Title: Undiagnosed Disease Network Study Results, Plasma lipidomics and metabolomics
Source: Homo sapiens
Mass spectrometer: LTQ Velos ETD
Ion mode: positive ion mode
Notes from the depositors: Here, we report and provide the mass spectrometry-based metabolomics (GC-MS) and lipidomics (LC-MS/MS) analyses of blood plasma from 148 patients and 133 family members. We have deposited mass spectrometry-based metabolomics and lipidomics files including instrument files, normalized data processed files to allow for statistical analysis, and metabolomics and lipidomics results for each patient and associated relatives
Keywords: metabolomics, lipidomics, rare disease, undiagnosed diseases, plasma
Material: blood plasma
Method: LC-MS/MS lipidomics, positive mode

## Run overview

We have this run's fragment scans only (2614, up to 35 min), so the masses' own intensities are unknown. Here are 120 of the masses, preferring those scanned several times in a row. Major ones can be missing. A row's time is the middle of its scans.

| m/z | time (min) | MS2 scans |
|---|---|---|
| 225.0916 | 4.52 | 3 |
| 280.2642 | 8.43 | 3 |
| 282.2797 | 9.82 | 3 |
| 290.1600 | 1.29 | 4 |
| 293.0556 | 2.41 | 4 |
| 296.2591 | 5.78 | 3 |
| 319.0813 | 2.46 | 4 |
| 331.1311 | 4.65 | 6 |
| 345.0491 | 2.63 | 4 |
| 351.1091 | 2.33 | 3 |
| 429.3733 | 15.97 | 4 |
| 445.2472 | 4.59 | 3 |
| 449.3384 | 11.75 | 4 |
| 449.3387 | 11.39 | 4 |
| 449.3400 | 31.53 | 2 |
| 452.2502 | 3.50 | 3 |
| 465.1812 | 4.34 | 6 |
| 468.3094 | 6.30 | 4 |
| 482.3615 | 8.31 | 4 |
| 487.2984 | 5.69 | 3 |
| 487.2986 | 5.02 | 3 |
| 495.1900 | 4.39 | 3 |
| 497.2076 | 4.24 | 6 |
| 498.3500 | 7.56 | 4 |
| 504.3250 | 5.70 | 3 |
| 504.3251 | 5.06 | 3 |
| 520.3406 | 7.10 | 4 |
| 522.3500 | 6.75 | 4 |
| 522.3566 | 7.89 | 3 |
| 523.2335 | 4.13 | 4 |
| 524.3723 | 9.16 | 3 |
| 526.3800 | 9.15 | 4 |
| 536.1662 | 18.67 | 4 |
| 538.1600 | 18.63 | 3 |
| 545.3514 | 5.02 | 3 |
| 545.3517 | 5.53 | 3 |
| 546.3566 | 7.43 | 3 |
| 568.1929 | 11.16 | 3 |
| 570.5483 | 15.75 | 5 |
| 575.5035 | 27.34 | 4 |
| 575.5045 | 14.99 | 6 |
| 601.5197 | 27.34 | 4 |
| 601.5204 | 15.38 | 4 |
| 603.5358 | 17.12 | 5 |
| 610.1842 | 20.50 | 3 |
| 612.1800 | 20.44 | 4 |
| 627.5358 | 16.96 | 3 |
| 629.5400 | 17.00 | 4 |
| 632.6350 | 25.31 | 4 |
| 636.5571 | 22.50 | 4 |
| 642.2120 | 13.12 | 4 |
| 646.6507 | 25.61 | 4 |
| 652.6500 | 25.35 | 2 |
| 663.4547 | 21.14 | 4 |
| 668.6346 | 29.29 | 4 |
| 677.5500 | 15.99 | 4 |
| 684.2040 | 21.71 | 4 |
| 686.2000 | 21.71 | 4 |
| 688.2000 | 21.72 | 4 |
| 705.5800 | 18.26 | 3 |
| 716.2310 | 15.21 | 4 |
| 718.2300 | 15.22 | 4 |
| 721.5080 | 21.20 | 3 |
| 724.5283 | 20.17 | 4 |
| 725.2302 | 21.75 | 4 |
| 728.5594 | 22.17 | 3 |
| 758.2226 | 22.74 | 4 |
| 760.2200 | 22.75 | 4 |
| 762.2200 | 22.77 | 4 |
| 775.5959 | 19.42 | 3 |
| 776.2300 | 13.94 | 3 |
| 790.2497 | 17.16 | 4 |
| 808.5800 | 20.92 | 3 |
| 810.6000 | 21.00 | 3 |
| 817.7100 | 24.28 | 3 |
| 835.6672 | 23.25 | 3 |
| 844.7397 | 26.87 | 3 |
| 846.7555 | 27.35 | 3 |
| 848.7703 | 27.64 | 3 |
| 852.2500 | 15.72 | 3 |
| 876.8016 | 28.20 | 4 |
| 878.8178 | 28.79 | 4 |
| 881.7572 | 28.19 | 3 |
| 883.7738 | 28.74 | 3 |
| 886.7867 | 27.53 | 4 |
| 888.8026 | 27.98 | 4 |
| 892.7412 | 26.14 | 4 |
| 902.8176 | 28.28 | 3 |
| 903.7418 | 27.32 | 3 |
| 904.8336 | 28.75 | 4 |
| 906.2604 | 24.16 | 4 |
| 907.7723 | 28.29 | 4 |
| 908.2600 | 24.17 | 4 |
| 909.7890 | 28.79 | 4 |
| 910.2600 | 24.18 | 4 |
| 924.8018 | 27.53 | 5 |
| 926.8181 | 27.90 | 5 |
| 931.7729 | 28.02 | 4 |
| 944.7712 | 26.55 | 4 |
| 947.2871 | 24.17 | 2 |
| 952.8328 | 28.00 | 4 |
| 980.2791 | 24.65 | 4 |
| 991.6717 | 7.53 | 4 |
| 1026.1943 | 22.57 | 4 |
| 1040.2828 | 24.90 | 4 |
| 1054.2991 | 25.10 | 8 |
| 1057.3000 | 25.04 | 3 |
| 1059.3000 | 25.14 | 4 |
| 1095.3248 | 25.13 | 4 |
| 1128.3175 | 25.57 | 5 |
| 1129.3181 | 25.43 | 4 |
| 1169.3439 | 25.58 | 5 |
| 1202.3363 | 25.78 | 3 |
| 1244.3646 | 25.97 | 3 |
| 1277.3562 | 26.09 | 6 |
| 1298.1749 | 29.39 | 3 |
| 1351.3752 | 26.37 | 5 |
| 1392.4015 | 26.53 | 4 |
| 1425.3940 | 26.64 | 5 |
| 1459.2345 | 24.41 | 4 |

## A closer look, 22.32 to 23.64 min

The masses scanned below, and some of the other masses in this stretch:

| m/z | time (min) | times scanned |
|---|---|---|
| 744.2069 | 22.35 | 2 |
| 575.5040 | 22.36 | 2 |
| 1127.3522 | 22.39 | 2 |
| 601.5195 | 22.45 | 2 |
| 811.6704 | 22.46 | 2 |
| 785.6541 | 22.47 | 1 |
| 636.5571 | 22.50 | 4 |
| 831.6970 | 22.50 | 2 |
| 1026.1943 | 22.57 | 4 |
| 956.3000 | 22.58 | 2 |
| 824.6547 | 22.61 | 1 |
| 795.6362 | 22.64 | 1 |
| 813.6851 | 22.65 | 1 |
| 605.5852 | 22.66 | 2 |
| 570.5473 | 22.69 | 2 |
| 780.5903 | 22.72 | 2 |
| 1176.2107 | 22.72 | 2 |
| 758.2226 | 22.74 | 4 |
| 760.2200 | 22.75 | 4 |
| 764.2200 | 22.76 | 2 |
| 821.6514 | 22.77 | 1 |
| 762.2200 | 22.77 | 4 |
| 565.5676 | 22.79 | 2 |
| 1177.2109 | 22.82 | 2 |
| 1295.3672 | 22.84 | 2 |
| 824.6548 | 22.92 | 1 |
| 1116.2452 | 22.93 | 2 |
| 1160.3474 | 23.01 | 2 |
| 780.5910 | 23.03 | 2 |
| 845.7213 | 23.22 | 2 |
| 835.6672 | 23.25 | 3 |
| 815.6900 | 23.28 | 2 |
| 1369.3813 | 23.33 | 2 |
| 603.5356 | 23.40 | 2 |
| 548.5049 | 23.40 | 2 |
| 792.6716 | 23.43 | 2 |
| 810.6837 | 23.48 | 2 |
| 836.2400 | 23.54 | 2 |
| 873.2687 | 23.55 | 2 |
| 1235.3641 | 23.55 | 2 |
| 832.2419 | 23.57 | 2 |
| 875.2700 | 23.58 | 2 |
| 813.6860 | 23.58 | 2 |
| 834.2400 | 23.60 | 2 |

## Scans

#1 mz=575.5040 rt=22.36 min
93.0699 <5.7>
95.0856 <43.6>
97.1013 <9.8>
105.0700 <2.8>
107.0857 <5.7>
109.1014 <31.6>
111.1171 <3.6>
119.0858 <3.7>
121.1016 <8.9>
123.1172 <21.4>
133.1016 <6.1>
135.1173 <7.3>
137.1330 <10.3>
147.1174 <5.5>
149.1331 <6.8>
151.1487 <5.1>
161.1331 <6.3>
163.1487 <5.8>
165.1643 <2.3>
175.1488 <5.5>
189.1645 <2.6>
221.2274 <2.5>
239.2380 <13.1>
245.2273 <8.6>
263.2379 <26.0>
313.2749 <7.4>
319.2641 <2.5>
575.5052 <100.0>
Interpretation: Likely formula C37H68O5 ([M+H-H2O]+, ion C37H67O4+). Confidence 0.95. Class: Glycerolipids.
Peak assignments: m/z 93.0699 C7H9+; m/z 95.0856 C7H11+; m/z 97.1013 C7H13+; m/z 105.0700 C8H9+; m/z 107.0857 C8H11+; m/z 109.1014 C8H13+; m/z 111.1171 C8H15+; m/z 119.0858 C9H11+; m/z 121.1016 C9H13+; m/z 123.1172 C9H15+; m/z 133.1016 C10H13+; m/z 135.1173 C10H15+; m/z 137.1330 C10H17+; m/z 147.1174 C11H15+; m/z 149.1331 C11H17+; m/z 151.1487 C11H19+; m/z 161.1331 C12H17+; m/z 163.1487 C12H19+; m/z 165.1643 C12H21+; m/z 175.1488 C13H19+; m/z 189.1645 C14H21+; m/z 221.2274 C16H29+; m/z 239.2380 C16H31O+; m/z 245.2273 C18H29+; m/z 263.2379 C18H31O+; m/z 313.2749 C19H37O3+; m/z 319.2641 C21H35O2+; m/z 575.5052 C37H67O4+ (precursor)

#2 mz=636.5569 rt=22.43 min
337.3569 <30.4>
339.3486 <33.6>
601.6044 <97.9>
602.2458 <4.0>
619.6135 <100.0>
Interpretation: Likely inorganic or metal-containing ion. Confidence 0.80.

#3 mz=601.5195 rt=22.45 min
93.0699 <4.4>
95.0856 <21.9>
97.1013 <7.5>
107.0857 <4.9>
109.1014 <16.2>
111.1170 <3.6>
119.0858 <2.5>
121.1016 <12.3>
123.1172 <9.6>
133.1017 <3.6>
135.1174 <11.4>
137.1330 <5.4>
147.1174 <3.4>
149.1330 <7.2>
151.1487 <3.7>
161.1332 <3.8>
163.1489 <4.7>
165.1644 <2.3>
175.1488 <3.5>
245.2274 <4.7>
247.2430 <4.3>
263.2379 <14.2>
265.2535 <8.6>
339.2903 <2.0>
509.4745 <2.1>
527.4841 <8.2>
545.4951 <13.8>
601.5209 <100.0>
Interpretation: Best ion formula, uncertain: C39H69O4+. Confidence 0.85.
Peak assignments: m/z 93.0699 C7H9+; m/z 95.0856 C7H11+; m/z 97.1013 C7H13+; m/z 107.0857 C8H11+; m/z 109.1014 C8H13+; m/z 111.1170 C8H15+; m/z 119.0858 C9H11+; m/z 121.1016 C9H13+; m/z 123.1172 C9H15+; m/z 133.1017 C10H13+; m/z 135.1174 C10H15+; m/z 137.1330 C10H17+; m/z 147.1174 C11H15+; m/z 149.1330 C11H17+; m/z 151.1487 C11H19+; m/z 161.1332 C12H17+; m/z 163.1489 C12H19+; m/z 165.1644 C12H21+; m/z 175.1488 C13H19+; m/z 245.2274 C18H29+; m/z 247.2430 C18H31+; m/z 263.2379 C18H31O+; m/z 265.2535 C18H33O+; m/z 339.2903 C21H39O3+; m/z 509.4745 C36H61O+ (C3H8O3 lost); m/z 527.4841 C36H63O2+ (C3H6O2 lost); m/z 545.4951 C36H65O3+ (C3H4O lost); m/z 601.5209 C39H69O4+ (precursor)

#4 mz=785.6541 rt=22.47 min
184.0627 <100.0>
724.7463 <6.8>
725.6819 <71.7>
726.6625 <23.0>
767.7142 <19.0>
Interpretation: Likely the lipid SM 40:2;O2 (C45H89N2O6P, [M+H]+).

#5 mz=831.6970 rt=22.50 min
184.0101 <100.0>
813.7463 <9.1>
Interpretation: Best ion formula, uncertain: C47H96N2O7P+. A better scan would help confirm this.

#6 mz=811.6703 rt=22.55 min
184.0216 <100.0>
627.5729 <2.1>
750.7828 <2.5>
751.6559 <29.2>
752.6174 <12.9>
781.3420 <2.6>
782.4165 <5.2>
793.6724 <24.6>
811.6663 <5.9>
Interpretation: Best ion formula, uncertain: C47H92N2O6P+. A better scan would help confirm this. Some main peaks are unassigned, so the spectrum may be mixed.

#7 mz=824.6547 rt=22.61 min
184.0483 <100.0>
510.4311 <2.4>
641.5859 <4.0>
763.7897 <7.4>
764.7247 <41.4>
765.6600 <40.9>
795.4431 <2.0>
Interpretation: Best ion formula, uncertain: C48H91NO7P+. A better scan would help confirm this.

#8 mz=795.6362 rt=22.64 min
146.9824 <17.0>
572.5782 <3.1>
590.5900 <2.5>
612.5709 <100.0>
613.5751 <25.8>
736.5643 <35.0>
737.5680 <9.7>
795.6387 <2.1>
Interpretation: Likely formula C44H89N2O6P ([M+Na]+, ion C44H89N2NaO6P+). Confidence 0.78.
Peak assignments: m/z 146.9824 C2H5NaO4P+; m/z 736.5643 C41H80NNaO6P+ (C3H9N lost); m/z 795.6387 C44H89N2NaO6P+ (precursor)

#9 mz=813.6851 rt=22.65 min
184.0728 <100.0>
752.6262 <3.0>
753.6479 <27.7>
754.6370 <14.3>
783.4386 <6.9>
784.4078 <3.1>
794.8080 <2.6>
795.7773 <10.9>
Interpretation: Fragments are those of a sphingomyelin. Mass fits SM 42:2;O2, C47H93N2O6P, as [M+H]+. Sum composition; the individual chains are not resolved.
Peak assignments: m/z 184.0728 C5H15NO4P+

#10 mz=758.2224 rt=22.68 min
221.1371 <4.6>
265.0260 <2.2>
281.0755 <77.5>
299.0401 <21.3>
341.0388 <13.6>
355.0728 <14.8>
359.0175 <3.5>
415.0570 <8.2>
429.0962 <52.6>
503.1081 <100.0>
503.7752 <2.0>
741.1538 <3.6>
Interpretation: Likely siloxane background ion. A better scan would help confirm this. Confidence 0.93.

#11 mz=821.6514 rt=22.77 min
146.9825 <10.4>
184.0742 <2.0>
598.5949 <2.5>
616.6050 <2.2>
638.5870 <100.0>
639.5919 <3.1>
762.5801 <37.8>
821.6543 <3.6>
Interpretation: Likely formula C46H91N2O6P ([M+Na]+, ion C46H91N2NaO6P+). Confidence 0.99.
Peak assignments: m/z 146.9825 C2H5NaO4P+; m/z 762.5801 C43H82NNaO6P+ (C3H9N lost); m/z 821.6543 C46H91N2NaO6P+ (precursor)

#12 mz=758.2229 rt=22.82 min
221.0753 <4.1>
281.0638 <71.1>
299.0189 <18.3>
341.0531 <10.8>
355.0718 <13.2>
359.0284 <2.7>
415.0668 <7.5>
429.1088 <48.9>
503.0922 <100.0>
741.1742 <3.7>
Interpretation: Likely siloxane background ion. A better scan would help confirm this. Confidence 0.93.

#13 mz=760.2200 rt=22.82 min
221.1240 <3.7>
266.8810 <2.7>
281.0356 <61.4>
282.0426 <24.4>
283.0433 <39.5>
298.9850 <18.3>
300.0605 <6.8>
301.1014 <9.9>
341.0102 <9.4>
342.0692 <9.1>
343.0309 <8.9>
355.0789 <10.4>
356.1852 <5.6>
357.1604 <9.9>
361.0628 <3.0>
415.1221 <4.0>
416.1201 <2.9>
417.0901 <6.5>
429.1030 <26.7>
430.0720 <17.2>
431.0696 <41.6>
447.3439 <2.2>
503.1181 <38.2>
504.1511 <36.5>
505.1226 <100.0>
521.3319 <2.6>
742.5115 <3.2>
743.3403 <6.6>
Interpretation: Likely siloxane background ion. A better scan would help confirm this. Confidence 0.93.

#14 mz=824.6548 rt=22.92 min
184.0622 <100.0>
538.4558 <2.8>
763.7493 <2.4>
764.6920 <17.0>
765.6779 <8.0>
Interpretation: Best ion formula, uncertain: C48H91NO7P+. A better scan would help confirm this.

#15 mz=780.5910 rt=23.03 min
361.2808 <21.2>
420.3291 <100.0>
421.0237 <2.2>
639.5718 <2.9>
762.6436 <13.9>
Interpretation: Best ion formula, uncertain: C45H83NO7P+. Confidence 0.87.
Peak assignments: m/z 420.3291 C29H42NO+

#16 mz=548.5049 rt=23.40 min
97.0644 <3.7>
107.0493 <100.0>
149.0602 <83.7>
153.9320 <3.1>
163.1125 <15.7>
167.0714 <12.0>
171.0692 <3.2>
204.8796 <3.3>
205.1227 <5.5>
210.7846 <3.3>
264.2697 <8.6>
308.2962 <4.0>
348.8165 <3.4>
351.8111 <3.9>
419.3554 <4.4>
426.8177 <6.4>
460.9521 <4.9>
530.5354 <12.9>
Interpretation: [M+NH4]+ of C35H62O3; probably Irganox 1076, CCCCCCCCCCCCCCCCCCOC(=O)CCc1cc(C(C)(C)C)c(O)c(C(C)(C)C)c1 or a near isomer. Confidence 0.78.
Peak assignments: m/z 107.0493 C7H7O+; m/z 149.0602 C9H9O2+; m/z 163.1125 C11H15O+; m/z 167.0714 C9H11O3+; m/z 205.1227 C13H17O2+; m/z 264.2697 C18H34N+
Structure candidates for C35H62O3 [M+NH4]+, most likely first: Irganox 1076, CCCCCCCCCCCCCCCCCCOC(=O)CCc1cc(C(C)(C)C)c(O)c(C(C)(C)C)c1: 0.39; docosyl 3-(3-tert-butyl-4-hydroxyphenyl)propanoate, CCCCCCCCCCCCCCCCCCCCCCOC(=O)CCc1ccc(O)c(C(C)(C)C)c1: 0.13; hexacosyl 3-(4-hydroxyphenyl)propanoate, CCCCCCCCCCCCCCCCCCCCCCCCCCOC(=O)CCc1ccc(O)cc1: 0.07; CCCCCCCCCCCCCCC(CCC)OC(=O)CCc1cc(C(C)(C)C)c(O)c(C(C)(C)C)c1: 0.04; CCCCCCCCCCCC(CCCCCC)OC(=O)CCc1cc(C(C)(C)C)c(O)c(C(C)(C)C)c1: 0.04; other: 0.33

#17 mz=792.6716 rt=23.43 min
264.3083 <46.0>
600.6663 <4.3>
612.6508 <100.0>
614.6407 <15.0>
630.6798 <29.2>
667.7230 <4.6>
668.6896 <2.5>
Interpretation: The ion is C48H90NO7+. A better scan would help confirm this.

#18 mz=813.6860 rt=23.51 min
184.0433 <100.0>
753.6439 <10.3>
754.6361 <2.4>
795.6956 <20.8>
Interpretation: Likely formula C47H93N2O6P ([M+H]+, ion C47H94N2O6P+). Confidence 0.82.

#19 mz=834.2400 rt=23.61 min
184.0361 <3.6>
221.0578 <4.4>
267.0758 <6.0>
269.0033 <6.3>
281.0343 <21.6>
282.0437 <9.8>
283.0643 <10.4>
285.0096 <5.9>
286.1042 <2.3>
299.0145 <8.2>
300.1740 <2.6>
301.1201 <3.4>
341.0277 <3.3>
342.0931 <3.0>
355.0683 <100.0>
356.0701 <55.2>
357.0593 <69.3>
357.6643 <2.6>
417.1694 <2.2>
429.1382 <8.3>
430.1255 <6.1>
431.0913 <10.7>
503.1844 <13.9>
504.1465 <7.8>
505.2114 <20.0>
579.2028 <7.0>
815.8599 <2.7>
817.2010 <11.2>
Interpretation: Likely siloxane background ion. A better scan would help confirm this. Confidence 0.93.

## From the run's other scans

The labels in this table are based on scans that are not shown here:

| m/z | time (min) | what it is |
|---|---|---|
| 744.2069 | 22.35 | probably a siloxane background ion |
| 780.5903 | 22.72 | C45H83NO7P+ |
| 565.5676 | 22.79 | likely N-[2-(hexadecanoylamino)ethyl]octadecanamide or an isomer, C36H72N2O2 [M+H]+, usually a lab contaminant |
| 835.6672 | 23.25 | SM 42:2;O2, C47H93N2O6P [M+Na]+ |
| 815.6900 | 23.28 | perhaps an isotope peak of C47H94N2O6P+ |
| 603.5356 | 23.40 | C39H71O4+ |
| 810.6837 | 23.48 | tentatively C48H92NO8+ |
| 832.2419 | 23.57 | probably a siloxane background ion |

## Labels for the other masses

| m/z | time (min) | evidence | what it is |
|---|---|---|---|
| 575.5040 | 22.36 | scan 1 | probably C37H68O5 [M+H-H2O]+ |
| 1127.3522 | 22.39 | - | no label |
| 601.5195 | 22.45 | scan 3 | tentatively C39H69O4+ |
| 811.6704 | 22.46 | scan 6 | tentatively C47H92N2O6P+ (the spectrum may be mixed) |
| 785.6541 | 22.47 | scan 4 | likely SM 40:2;O2, C45H89N2O6P [M+H]+ |
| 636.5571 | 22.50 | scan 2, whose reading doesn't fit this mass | no label |
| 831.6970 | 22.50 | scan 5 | tentatively C47H96N2O7P+ |
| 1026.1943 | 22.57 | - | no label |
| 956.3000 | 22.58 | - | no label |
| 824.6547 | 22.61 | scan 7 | tentatively C48H91NO7P+ |
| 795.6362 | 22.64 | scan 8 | probably C44H89N2O6P [M+Na]+ |
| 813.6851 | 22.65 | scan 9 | SM 42:2;O2, C47H93N2O6P [M+H]+ |
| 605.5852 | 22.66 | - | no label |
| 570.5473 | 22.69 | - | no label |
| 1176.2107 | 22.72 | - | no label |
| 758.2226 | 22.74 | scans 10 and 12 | probably a siloxane background ion |
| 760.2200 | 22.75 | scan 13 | probably a siloxane background ion |
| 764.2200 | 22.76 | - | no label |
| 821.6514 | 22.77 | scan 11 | probably C46H91N2O6P [M+Na]+ |
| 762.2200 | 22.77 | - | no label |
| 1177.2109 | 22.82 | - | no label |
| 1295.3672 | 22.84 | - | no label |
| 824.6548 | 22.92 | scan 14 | tentatively C48H91NO7P+ |
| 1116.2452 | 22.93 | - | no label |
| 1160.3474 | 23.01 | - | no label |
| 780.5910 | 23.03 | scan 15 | tentatively C45H83NO7P+ |
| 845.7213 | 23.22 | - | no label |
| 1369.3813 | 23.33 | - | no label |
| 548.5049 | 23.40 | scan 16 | likely Irganox 1076 or an isomer, C35H62O3 [M+NH4]+, usually a lab contaminant |
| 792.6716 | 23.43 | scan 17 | probably C48H90NO7+ |
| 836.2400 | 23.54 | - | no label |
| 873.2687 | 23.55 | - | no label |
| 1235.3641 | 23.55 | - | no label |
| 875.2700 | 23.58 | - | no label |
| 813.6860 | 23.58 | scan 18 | probably C47H93N2O6P [M+H]+ |
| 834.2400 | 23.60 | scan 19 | probably a siloxane background ion |